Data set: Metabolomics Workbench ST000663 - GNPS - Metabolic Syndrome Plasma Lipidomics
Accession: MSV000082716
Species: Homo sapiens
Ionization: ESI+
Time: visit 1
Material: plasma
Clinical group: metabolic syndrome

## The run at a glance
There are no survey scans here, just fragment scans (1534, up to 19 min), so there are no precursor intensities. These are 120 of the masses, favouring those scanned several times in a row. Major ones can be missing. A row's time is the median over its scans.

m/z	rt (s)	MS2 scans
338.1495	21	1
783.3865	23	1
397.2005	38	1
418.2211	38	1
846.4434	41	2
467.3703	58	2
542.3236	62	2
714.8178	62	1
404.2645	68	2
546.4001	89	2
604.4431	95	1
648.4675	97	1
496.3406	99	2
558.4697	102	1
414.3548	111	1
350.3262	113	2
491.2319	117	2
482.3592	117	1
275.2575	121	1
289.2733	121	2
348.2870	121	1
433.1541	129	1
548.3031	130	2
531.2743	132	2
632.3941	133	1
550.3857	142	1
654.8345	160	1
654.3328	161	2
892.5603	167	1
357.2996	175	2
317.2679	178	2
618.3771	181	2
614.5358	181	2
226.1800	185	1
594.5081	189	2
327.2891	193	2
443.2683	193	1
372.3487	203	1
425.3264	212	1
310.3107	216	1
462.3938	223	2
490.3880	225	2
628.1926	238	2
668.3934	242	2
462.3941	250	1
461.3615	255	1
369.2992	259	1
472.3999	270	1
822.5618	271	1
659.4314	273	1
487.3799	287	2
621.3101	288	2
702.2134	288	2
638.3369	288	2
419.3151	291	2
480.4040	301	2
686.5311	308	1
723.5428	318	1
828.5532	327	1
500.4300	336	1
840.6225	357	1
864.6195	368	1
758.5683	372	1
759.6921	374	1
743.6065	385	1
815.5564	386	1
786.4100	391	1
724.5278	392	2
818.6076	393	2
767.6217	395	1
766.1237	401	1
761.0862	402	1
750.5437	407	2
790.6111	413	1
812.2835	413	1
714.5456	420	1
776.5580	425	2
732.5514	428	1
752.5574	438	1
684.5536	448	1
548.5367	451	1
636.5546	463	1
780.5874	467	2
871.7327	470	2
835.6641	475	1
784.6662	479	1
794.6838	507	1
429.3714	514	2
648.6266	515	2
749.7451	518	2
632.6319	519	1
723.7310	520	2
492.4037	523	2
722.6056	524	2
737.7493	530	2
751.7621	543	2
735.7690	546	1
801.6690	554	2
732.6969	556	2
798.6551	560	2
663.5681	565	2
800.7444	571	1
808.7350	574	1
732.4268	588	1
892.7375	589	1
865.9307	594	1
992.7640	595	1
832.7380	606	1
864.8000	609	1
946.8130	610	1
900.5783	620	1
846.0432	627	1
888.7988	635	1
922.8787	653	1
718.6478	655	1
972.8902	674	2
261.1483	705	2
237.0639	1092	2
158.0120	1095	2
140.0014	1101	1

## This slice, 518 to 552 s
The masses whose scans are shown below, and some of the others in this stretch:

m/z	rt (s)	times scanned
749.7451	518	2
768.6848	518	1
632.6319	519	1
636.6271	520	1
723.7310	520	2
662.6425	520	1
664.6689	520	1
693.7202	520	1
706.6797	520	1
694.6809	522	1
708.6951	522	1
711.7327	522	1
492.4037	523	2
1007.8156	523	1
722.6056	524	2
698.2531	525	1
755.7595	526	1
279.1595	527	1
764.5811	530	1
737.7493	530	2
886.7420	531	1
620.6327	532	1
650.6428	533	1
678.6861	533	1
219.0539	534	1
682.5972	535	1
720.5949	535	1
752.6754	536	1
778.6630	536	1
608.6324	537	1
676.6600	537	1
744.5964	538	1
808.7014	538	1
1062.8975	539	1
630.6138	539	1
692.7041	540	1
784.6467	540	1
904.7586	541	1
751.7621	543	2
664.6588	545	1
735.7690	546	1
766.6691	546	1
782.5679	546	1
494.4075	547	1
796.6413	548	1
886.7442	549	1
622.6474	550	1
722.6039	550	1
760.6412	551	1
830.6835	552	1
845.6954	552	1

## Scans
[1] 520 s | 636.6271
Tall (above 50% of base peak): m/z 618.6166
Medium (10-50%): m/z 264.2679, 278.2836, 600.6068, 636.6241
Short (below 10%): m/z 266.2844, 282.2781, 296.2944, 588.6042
Ion C41H82NO3+, likely [M+H]+ of C41H81NO3; structure open. Confidence 0.99.
Assigned peaks:
264.2679 C18H34N+
278.2836 C19H36N+
282.2781 C18H36NO+
600.6068 C41H78NO+
618.6166 C41H80NO2+
636.6241 C41H82NO3+ precursor

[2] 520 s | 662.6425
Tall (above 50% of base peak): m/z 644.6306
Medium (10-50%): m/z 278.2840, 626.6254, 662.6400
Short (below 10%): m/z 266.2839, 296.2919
A weak lead: Cer 43:2;O2, C43H83NO3, [M+H]+. Confidence 0.59.
Assigned peaks:
278.2840 C19H36N+
626.6254 C43H80NO+
644.6306 C43H82NO2+
662.6400 C43H84NO3+ precursor

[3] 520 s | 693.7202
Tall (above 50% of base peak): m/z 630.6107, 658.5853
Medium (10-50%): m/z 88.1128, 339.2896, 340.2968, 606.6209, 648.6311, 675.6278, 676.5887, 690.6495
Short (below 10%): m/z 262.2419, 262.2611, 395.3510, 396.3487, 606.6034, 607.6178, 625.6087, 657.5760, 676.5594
Likely inorganic or metal-containing ion. A better scan would help confirm this. Confidence 0.78.

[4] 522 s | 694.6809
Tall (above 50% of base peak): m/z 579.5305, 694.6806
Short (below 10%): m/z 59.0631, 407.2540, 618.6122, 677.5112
Likely inorganic or metal-containing ion. Confidence 0.80.

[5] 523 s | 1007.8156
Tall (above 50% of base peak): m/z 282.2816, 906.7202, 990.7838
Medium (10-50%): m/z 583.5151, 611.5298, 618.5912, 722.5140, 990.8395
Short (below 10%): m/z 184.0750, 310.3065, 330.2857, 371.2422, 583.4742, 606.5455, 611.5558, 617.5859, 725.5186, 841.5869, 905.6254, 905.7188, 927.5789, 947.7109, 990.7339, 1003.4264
Ion C59H112N2O8P+, likely [M+NH4]+ of C59H108NO8P; structure open. A better scan would help confirm this. Confidence 0.71.
Assigned peaks:
184.0750 C12H10NO+
282.2816 C18H36NO+
606.5455 C38H72NO4+
618.5912 C37H81NO3P+
722.5140 C41H73NO7P+
990.7838 C59H109NO8P+

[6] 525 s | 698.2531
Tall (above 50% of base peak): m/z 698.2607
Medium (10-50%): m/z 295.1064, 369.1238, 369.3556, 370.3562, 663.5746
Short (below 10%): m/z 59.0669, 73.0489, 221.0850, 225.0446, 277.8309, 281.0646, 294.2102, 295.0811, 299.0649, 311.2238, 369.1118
Likely siloxane background ion. A better scan would help confirm this. Confidence 0.93.

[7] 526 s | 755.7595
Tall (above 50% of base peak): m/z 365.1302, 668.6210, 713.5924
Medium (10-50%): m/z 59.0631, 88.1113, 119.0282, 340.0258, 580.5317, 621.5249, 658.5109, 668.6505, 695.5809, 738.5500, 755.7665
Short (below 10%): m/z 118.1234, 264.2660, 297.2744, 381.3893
Low-mass fragments fit 118.1234 C6H16NO+, 88.1113 C5H14N+.

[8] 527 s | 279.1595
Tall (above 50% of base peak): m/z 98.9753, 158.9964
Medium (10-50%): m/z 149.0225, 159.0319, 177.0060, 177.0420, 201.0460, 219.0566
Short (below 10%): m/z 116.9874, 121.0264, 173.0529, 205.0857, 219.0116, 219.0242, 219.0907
Likely calcium adduct ion: CaC10H27N2O4+. Confidence 0.73.

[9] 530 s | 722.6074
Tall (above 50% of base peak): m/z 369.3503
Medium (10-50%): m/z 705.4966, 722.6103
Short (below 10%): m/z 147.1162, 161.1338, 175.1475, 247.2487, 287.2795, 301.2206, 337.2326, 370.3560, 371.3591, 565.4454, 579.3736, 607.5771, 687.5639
Tentative composition C47H80NO4+. Another ion of the same compound would help confirm this. Confidence 0.58.
Assigned peaks:
369.3503 C27H45+
722.6103 C47H80NO4+ precursor

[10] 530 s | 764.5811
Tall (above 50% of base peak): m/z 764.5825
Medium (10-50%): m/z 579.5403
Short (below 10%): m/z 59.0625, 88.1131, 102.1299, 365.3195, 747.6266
Tentative composition C46H79NNaO6+. Another ion of the same compound would help confirm this. Confidence 0.51.
Assigned peaks:
579.5403 C40H69NO+•
764.5825 C46H79NNaO6+ precursor

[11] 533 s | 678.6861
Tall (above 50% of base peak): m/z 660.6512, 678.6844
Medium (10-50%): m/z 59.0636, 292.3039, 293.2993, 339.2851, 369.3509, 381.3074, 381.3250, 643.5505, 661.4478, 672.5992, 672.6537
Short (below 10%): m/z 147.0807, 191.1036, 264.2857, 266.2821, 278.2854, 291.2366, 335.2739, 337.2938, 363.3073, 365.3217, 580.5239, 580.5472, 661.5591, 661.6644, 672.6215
Likely inorganic or metal-containing ion. A better scan would help confirm this. Confidence 0.76.

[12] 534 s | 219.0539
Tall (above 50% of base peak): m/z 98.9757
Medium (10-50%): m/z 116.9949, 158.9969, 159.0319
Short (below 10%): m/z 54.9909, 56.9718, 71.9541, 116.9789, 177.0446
Likely metal adduct ion. Confidence 0.60.

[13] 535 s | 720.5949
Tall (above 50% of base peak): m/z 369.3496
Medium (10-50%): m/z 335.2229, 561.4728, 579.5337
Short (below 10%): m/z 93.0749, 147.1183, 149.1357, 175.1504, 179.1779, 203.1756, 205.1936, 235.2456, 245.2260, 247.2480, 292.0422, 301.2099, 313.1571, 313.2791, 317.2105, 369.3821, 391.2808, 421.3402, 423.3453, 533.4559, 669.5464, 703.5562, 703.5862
Tentatively CCCCCC(O)C=CC1C(=O)C=CC1CC=CCCCC(=O)OC1CCC2(C)C(=CCC3C2CCC2(C)C(C(C)CCCC(C)C)CCC32)C1 (C47H74O4, [M+NH4]+). Confidence 0.57. Likely class: Steroids and steroid derivatives.
Chance of each structure for C47H74O4 [M+NH4]+:
0.57 CCCCCC(O)C=CC1C(=O)C=CC1CC=CCCCC(=O)OC1CCC2(C)C(=CCC3C2CCC2(C)C(C(C)CCCC(C)C)CCC32)C1
0.43 something else
Assigned peaks:
313.1571 C23H21O+
317.2105 C20H29O3+
335.2229 C20H31O4+
369.3496 C27H45+
423.3453 C26H47O4+
561.4728 C35H63NO4+•
579.5337 C37H71O4+

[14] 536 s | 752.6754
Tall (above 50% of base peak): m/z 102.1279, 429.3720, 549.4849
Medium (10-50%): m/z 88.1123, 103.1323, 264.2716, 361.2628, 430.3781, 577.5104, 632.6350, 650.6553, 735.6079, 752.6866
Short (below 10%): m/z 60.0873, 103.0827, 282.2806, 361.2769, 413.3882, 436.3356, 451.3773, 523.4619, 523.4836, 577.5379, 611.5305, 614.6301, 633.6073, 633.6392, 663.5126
Tentative composition C46H90NO6+. Confidence 0.76.
Assigned peaks:
282.2806 C18H36NO+
361.2628 C22H35NO3+•
451.3773 C28H51O4+
549.4849 C35H65O4+
577.5104 C36H67NO4+•
632.6350 C42H82NO2+

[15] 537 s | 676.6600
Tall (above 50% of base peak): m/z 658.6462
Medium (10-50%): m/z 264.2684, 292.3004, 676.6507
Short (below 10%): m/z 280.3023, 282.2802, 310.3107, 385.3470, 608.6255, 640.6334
A weak lead: Cer 44:2;O2, C44H85NO3, [M+H]+. Confidence 0.57.
Assigned peaks:
264.2684 C18H34N+
292.3004 C20H38N+
658.6462 C44H84NO2+

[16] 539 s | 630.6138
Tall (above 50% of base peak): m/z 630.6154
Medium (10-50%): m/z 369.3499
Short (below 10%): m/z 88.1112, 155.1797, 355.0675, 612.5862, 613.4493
The ion is C40H81NNaO2+. Another ion of the same compound would help confirm this.

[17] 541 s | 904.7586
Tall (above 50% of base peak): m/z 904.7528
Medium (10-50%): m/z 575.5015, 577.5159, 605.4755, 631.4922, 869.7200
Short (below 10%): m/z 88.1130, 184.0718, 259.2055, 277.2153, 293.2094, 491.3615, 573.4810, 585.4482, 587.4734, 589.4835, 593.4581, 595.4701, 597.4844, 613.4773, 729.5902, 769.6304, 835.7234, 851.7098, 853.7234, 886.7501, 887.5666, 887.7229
Precursor loses H2O + NH3 to 869.7200. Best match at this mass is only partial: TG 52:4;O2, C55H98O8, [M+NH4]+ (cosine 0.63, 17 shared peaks). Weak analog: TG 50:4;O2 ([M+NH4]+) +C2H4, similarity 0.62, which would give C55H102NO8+.

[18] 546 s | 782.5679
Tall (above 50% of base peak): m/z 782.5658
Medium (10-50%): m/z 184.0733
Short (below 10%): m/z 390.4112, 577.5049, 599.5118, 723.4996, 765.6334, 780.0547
Ion C44H81NO8P+, likely [M+H]+ of C44H80NO8P; structure open. Confidence 0.71.
Assigned peaks:
184.0733 C5H15NO4P+
723.4996 C41H72O8P+
782.5658 C44H81NO8P+ precursor

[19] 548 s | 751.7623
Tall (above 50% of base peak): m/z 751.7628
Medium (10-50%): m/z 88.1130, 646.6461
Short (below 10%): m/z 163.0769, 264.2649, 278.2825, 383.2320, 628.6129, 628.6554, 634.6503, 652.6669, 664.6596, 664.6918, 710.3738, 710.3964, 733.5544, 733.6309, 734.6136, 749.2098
Low-mass fragments fit 88.1130 C5H14N+. Formula candidates: C48H99N2O3+, score 0.28.

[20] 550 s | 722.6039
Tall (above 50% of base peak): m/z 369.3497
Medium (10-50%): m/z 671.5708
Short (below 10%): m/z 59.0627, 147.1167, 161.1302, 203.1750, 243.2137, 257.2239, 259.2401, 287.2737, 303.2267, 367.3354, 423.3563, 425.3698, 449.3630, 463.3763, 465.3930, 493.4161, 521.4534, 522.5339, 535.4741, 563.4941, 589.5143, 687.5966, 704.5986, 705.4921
Tentative composition C47H80NO4+. Confidence 0.64.
Assigned peaks:
369.3497 C27H45+
449.3630 C28H49O4+
463.3763 C29H51O4+
521.4534 C33H61O4+
535.4741 C34H63O4+

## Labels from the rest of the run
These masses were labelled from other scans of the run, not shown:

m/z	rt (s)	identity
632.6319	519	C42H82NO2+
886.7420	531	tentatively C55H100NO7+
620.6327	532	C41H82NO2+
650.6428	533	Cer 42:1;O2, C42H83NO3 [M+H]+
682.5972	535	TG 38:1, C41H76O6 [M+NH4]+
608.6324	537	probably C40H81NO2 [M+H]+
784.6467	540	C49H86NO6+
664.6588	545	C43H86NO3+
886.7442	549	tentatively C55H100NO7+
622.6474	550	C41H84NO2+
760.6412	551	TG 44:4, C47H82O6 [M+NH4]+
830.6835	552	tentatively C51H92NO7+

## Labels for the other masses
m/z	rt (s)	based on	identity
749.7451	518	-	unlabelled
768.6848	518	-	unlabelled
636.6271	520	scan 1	probably C41H81NO3 [M+H]+
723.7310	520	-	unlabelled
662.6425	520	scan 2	tentatively Cer 43:2;O2, C43H83NO3 [M+H]+
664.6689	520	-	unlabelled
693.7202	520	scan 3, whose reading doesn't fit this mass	unlabelled
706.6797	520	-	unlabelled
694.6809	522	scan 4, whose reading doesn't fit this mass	unlabelled
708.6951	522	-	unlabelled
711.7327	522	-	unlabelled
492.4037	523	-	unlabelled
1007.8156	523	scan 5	probably C59H108NO8P [M+NH4]+
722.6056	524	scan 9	tentatively C47H80NO4+
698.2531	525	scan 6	probably a siloxane background ion
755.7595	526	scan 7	unlabelled
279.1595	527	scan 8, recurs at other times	probably a calcium adduct ion (perhaps background, or a peak's tail)
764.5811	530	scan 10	tentatively C46H79NNaO6+
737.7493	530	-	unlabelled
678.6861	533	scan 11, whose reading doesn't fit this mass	unlabelled
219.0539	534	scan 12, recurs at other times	probably a metal adduct ion (perhaps background, or a peak's tail)
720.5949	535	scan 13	tentatively CCCCCC(O)C=CC1C(=O)C=CC1CC=CCCCC(=O)OC1CCC2(C)C(=CCC3C2CCC2(C)C(C(C)CCCC(C)C)CCC32)C1, C47H74O4 [M+NH4]+
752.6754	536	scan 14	tentatively C46H90NO6+
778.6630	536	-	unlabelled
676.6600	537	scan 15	tentatively Cer 44:2;O2, C44H85NO3 [M+H]+
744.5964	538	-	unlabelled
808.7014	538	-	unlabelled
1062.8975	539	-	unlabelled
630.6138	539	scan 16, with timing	probably [M+Na]+ of the molecule that gives 608.6324 (C40H81NO2)
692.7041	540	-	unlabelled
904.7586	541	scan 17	unlabelled
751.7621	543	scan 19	unlabelled
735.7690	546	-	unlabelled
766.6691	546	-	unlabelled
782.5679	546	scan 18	probably C44H80NO8P [M+H]+
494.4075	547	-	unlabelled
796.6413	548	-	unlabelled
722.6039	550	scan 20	tentatively C47H80NO4+
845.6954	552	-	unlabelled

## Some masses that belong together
- At 537 s, 2 masses probably come from one molecule, C40H81NO2: 608.6324 [M+H]+ and 630.6138 [M+Na]+.